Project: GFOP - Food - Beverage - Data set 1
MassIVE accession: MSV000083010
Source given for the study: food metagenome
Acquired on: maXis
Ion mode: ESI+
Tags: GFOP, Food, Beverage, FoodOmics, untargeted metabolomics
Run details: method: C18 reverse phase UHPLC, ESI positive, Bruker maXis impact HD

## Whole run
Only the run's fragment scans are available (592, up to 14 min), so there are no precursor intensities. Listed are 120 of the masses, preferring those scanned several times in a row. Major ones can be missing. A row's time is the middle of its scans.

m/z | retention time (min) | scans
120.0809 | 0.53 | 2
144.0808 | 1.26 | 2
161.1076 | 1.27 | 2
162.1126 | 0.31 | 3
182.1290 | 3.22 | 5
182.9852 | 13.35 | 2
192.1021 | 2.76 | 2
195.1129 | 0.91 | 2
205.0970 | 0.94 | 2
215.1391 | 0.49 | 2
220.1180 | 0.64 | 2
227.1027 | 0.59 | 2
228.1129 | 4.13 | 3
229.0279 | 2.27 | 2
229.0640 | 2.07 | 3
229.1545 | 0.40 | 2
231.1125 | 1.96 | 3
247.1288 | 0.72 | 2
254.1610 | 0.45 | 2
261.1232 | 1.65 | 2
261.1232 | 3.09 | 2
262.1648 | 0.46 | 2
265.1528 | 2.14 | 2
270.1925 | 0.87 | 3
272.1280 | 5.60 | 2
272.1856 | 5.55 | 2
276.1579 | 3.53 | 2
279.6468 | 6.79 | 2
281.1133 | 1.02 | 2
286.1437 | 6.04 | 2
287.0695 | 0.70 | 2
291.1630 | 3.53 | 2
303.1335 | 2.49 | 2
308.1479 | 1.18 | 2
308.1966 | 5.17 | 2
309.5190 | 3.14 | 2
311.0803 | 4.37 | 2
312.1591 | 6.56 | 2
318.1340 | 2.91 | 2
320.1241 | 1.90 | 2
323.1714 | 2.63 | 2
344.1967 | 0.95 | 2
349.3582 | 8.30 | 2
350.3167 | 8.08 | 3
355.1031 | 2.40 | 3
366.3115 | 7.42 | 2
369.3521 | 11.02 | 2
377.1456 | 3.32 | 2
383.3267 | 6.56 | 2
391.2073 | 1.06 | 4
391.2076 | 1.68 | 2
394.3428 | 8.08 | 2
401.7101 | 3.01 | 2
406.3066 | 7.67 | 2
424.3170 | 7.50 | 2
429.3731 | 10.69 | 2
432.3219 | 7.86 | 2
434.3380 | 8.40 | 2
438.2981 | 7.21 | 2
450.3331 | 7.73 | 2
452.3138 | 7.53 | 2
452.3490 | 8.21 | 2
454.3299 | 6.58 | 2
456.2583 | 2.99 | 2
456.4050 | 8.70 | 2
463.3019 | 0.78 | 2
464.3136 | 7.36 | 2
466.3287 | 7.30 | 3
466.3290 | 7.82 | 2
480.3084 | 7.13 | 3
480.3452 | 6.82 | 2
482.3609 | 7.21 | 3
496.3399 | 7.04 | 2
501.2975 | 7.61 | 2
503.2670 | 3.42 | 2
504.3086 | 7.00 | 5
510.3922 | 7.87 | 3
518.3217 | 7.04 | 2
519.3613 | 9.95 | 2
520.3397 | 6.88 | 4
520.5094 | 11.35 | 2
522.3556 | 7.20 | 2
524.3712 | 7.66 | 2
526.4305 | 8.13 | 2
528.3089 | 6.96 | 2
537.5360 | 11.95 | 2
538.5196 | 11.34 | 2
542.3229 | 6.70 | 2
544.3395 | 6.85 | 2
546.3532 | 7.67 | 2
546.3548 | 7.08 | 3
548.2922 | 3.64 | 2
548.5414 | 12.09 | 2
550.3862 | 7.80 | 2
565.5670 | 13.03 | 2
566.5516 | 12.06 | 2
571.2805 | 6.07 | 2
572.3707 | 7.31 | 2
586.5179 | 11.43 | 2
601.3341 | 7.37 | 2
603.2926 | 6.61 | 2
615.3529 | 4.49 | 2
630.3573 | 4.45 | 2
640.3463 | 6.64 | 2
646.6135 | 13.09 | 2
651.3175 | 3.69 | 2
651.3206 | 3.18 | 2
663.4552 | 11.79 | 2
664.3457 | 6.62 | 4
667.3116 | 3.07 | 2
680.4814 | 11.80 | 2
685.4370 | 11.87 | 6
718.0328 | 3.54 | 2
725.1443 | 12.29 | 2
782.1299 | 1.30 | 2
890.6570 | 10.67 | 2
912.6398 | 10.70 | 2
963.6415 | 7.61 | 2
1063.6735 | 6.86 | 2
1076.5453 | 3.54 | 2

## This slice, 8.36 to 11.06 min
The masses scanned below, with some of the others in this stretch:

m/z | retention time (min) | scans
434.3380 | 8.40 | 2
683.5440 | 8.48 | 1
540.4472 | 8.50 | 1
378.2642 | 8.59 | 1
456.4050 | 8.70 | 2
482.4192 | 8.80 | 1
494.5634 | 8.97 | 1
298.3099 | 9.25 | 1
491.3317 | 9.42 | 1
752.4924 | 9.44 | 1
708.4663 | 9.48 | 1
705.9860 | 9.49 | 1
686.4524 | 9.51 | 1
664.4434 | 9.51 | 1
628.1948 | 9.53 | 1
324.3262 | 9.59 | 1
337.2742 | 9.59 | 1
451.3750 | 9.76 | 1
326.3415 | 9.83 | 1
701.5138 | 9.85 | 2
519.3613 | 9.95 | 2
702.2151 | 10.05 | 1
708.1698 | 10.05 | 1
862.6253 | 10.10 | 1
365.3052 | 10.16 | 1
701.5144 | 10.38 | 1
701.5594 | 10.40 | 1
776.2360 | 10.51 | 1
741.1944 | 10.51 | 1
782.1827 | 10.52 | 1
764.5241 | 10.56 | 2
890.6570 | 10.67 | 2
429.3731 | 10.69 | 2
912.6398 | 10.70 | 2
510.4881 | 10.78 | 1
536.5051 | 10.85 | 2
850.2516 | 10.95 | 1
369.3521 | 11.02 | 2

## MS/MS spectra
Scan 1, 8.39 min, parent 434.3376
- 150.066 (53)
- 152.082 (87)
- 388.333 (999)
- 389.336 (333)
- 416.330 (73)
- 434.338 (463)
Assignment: Likely formula C25H43N3O3 ([M+H]+, ion C25H44N3O3+).
Peak formulas, by exact mass: 434.338: C25H44N3O3+ (precursor) | 388.333: C24H42N3O+ (loss of CH2O2) | 152.082: C7H10N3O+ | 150.066: C7H8N3O+

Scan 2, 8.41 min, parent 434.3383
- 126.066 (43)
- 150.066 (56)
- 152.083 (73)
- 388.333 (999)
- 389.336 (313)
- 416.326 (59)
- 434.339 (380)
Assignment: Likely formula C25H43N3O3 ([M+H]+, ion C25H44N3O3+).
Peak formulas, by exact mass: 434.339: C25H44N3O3+ (precursor) | 416.326: C25H42N3O2+ (loss of H2O) | 388.333: C24H42N3O+ (loss of CH2O2) | 152.083: C7H10N3O+ | 150.066: C7H8N3O+ | 126.066: C5H8N3O+

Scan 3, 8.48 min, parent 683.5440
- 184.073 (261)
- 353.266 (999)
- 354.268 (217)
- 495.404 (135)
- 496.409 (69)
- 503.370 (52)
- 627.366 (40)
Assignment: The ion is C38H76NaO8+. A better scan would help confirm this.
Peak formulas, by exact mass: 495.404: C28H56NaO5+ | 353.266: C19H38NaO4+

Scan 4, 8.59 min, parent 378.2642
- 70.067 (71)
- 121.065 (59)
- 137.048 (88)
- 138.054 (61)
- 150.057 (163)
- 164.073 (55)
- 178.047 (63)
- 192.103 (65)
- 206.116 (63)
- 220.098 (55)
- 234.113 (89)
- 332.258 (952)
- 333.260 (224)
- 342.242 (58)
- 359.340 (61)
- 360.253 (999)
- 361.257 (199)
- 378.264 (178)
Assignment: Likely formula C22H35NO4 ([M+H]+, ion C22H36NO4+).
Peak formulas, by exact mass: 378.264: C22H36NO4+ (precursor) | 360.253: C22H34NO3+ (loss of H2O) | 342.242: C22H32NO2+ (loss of 2 H2O) | 332.258: C21H34NO2+ (loss of CH2O2) | 234.113: C13H16NO3+ | 192.103: C11H14NO2+ | 138.054: C7H8NO2+ | 121.065: C8H9O+

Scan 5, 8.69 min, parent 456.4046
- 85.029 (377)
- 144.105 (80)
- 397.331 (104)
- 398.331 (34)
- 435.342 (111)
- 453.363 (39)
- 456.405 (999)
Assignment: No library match. Candidate ion formulas, none certain: C27H54NO4+, score 0.64. Under C27H54NO4+: assigned ions: 397.331 C24H45O4+, 85.029 C4H5O2+. Losses from the precursor: C3H9N to 397.331.

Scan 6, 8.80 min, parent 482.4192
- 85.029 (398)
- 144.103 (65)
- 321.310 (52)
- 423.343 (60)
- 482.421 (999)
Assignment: The ion is C29H56NO4+. Likely class: Fatty Acyls.
Peak formulas, by exact mass: 482.421: C29H56NO4+ (precursor) | 144.103: C7H14NO2+ | 85.029: C4H5O2+

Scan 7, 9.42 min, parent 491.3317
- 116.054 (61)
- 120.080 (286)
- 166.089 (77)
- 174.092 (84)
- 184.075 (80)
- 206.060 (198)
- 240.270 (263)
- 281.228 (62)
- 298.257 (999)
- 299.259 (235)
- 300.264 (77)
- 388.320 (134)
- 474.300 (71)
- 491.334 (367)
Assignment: Likely formula C28H46N2O3S ([M+H]+, ion C28H47N2O3S+). Likely class: Carboxylic acids and derivatives.
Peak formulas, by exact mass: 491.334: C28H47N2O3S+ (precursor) | 298.257: C18H36NS+ | 206.060: C14H8NO+ | 184.075: C12H10NO+ | 174.092: C11H12NO+ | 120.080: C8H10N+
Possible structures for C28H46N2O3S [M+H]+ (probability): CCCCCCCCCCCCCCCC1NC(C(=O)NC(Cc2ccccc2)C(=O)O)CS1 (in silico) 19% | not listed 81%

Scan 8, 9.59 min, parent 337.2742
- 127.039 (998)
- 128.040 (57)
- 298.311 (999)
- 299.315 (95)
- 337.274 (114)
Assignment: The ion is C21H37O3+. May be an in-source fragment.

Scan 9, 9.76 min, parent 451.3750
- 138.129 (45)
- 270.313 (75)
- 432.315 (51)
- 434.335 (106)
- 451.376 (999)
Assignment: Ion formula probably C26H52NaO4+. A better scan would help confirm this.

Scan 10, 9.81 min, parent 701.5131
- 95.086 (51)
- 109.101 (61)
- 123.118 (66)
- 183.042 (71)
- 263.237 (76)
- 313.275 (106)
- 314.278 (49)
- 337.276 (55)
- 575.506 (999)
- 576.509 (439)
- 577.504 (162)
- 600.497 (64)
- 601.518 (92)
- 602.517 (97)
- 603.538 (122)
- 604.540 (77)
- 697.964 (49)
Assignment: The ion is C39H74O8P+.

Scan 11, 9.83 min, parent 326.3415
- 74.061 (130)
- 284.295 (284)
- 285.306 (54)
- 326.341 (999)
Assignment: The ion is C21H44NO+.
Peak formulas, by exact mass: 326.341: C21H44NO+ (precursor) | 284.295: C18H38NO+ (loss of C3H6) | 74.061: C3H8NO+
Possible structures for C21H43NO [M+H]+ (probability): N-propan-2-yloctadecanamide, CCCCCCCCCCCCCCCCCC(=O)NC(C)C 21% | 16-methyl-N-propan-2-ylheptadecanamide, CC(C)CCCCCCCCCCCCCCC(=O)NC(C)C 8% | not listed 71%

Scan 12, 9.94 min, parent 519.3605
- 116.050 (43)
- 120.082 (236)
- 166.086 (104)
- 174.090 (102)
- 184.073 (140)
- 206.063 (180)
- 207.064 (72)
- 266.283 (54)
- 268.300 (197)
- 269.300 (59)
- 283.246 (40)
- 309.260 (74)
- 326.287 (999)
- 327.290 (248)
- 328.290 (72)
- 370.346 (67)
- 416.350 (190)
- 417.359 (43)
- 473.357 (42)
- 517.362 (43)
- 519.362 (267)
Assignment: Likely formula C30H50N2O3S ([M+H]+, ion C30H51N2O3S+). Likely class: Carboxylic acids and derivatives.
Peak formulas, by exact mass: 519.362: C30H51N2O3S+ (precursor) | 473.357: C29H49N2OS+ (loss of CH2O2) | 370.346: C26H44N+ | 326.287: C20H40NS+ | 283.246: C18H35S+ | 268.300: C18H38N+ | 206.063: C11H12NOS+ | 166.086: C9H12NO2+ | 120.082: C8H10N+ | 116.050: C8H6N+
Possible structures for C30H50N2O3S [M+H]+ (probability): CCCCCCCCC=CCCCCCCCCNC(CS)C(=O)NC(Cc1ccccc1)C(=O)O (in silico) 13% | CCCCCCCCCCCCCCCCCC1NC(C(=O)NC(Cc2ccccc2)C(=O)O)CS1 (in silico) 7% | not listed 80%

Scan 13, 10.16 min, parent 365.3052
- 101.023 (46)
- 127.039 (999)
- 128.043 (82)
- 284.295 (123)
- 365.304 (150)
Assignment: Likely formula C23H40O3 ([M+H]+, ion C23H41O3+).
Peak formulas, by exact mass: 365.304: C23H41O3+ (precursor) | 127.039: C6H7O3+ | 101.023: C4H5O3+
Possible structures for C23H40O3 [M+H]+ (probability): 4-hydroxy-6-(11-methylheptadecyl)-pyran-2-one, CCCCCCC(C)CCCCCCCCCCc1cc(O)cc(=O)o1 25% | 4-hydroxy-5-methyl-6-heptadecylpyran-2-one, CCCCCCCCCCCCCCCCCc1oc(=O)cc(O)c1C 7% | not listed 68%

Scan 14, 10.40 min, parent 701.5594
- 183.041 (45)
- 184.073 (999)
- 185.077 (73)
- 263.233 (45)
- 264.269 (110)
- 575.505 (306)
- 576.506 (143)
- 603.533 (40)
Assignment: Lipid: SM 34:2;O2 (C39H77N2O6P, [M+H]+).
Peak formulas, by exact mass: 264.269: C18H34N+ | 263.233: C13H31N2O3+ | 184.073: C5H15NO4P+

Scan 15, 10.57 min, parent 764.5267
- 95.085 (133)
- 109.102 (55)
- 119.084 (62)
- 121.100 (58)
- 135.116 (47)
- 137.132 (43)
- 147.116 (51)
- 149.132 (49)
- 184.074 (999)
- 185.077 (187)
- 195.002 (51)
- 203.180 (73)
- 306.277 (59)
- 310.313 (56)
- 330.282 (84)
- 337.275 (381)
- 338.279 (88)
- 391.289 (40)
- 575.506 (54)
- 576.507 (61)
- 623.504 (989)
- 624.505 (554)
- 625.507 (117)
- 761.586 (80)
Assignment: The ion is C43H75NO8P+. Likely class: Glycerophospholipids.
Peak formulas, by exact mass: 623.504: C41H67O4+ | 337.275: C21H37O3+ | 203.180: C15H23+ | 184.074: C5H15NO4P+ | 149.132: C11H17+ | 147.116: C11H15+ | 135.116: C10H15+ | 109.102: C8H13+ | 95.085: C7H11+

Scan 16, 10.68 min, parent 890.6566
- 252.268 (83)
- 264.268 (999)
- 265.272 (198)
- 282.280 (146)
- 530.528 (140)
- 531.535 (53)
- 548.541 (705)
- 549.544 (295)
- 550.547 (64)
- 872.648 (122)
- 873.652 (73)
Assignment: Likely formula C48H91NO13 ([M+H]+, ion C48H92NO13+). Likely class: Sphingolipids.
Peak formulas, by exact mass: 872.648: C48H90NO12+ (loss of H2O) | 548.541: C36H70NO2+ | 530.528: C36H68NO+ | 282.280: C18H36NO+ | 264.268: C18H34N+

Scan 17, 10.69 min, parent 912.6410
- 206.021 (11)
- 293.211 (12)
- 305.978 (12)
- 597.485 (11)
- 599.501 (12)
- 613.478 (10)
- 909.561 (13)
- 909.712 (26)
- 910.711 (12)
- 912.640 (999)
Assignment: Comes out with scan 16, and together they fit one molecule, C48H91NO13, as [M+H]+ there and [M+Na]+ here. The ion is then C48H91NNaO13+.

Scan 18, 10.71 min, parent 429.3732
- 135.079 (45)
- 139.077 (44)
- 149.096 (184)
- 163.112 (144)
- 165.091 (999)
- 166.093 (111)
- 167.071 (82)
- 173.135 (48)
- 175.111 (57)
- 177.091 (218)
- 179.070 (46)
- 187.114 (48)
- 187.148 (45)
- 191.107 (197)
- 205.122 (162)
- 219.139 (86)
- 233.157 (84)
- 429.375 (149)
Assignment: Ion formula probably C29H49O2+.
Peak formulas, by exact mass: 429.375: C29H49O2+ (precursor) | 219.139: C14H19O2+ | 205.122: C13H17O2+ | 191.107: C12H15O2+ | 187.148: C14H19+ | 177.091: C11H13O2+ | 175.111: C12H15O+ | 165.091: C10H13O2+ | 163.112: C11H15O+ | 149.096: C10H13O+

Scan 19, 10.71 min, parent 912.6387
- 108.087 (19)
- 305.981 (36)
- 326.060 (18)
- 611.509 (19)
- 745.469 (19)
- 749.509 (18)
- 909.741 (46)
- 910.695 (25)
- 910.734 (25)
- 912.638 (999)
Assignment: Comes out with scan 16, and together they fit one molecule, C48H91NO13, as [M+H]+ there and [M+Na]+ here. That would make the ion C48H91NNaO13+.

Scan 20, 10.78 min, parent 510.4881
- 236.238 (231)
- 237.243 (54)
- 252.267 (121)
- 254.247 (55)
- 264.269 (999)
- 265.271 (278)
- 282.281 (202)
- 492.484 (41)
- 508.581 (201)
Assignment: The fragments point to ceramide: Cer 18:1;O2/14:0, C32H63NO3, [M+H]+. Double-bond positions are not determined.
Peak formulas, by exact mass: 264.269: C18H34N+ | 254.247: C16H32NO+ | 236.238: C16H30N+

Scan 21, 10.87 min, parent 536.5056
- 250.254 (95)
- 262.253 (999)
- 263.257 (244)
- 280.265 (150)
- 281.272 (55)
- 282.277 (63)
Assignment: A weak lead: Cer 34:2;O2, C34H65NO3, [M+H]+.
Peak formulas, by exact mass: 262.253: C18H32N+ | 250.254: C17H32N+

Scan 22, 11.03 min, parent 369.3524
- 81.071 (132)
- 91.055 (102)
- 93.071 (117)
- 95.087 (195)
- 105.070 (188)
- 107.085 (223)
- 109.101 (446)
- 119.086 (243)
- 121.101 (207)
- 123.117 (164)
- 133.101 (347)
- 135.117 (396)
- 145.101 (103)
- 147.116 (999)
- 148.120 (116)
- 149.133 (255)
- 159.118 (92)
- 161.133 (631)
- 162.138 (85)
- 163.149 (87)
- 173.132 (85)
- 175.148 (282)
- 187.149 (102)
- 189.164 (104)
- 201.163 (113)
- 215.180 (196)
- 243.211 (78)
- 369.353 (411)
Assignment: The ion is C27H45+. Likely class: Steroids and steroid derivatives.
Peak formulas, by exact mass: 369.353: C27H45+ (precursor) | 243.211: C18H27+ | 215.180: C16H23+ | 201.163: C15H21+ | 189.164: C14H21+ | 187.149: C14H19+ | 175.148: C13H19+ | 161.133: C12H17+ | 159.118: C12H15+ | 149.133: C11H17+ | 147.116: C11H15+ | 145.101: C11H13+ | 135.117: C10H15+ | 133.101: C10H13+ | 123.117: C9H15+ | 121.101: C9H13+ | 119.086: C9H11+ | 109.101: C8H13+ | 107.085: C8H11+ | 105.070: C8H9+ | 95.087: C7H11+ | 91.055: C7H7+

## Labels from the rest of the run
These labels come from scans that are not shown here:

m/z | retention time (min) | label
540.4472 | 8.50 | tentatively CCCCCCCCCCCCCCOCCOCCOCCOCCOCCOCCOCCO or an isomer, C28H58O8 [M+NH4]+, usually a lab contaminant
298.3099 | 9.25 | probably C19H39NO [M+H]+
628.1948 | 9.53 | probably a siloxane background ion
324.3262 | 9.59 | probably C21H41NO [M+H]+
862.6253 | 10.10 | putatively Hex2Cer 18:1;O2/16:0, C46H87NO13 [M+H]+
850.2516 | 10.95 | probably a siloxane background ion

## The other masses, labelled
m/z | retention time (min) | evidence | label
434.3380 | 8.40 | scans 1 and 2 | probably C25H43N3O3 [M+H]+
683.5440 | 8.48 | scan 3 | probably C38H76NaO8+
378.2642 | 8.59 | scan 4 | probably C22H35NO4 [M+H]+
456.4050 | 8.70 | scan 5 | unassigned
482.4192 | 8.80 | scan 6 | C29H56NO4+
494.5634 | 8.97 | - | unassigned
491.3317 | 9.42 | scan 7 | probably C28H46N2O3S [M+H]+
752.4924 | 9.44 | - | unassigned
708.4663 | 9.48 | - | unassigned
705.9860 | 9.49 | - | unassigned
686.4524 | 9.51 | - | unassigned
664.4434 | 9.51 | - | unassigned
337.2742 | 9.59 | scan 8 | probably C21H37O3+
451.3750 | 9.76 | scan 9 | tentatively C26H52NaO4+
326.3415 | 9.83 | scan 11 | C21H44NO+
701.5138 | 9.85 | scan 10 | probably C39H74O8P+
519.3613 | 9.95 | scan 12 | probably C30H50N2O3S [M+H]+
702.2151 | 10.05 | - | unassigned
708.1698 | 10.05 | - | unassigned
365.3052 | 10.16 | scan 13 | probably C23H40O3 [M+H]+
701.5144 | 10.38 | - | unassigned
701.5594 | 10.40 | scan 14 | SM 34:2;O2, C39H77N2O6P [M+H]+
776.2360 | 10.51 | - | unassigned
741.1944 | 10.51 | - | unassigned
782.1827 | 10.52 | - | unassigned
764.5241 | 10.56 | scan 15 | C43H75NO8P+
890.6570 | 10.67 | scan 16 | probably C48H91NO13 [M+H]+
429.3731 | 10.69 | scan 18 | tentatively C29H49O2+
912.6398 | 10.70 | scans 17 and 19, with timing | probably [M+Na]+ of the molecule that gives 890.6570 (C48H91NO13)
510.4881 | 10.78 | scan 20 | Cer 18:1;O2/14:0, C32H63NO3 [M+H]+
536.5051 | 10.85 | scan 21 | tentatively Cer 34:2;O2, C34H65NO3 [M+H]+
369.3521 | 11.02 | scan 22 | C27H45+

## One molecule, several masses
- At 10.67 min, 2 masses probably come from one molecule, C48H91NO13: 890.6570 [M+H]+ and 912.6398 [M+Na]+.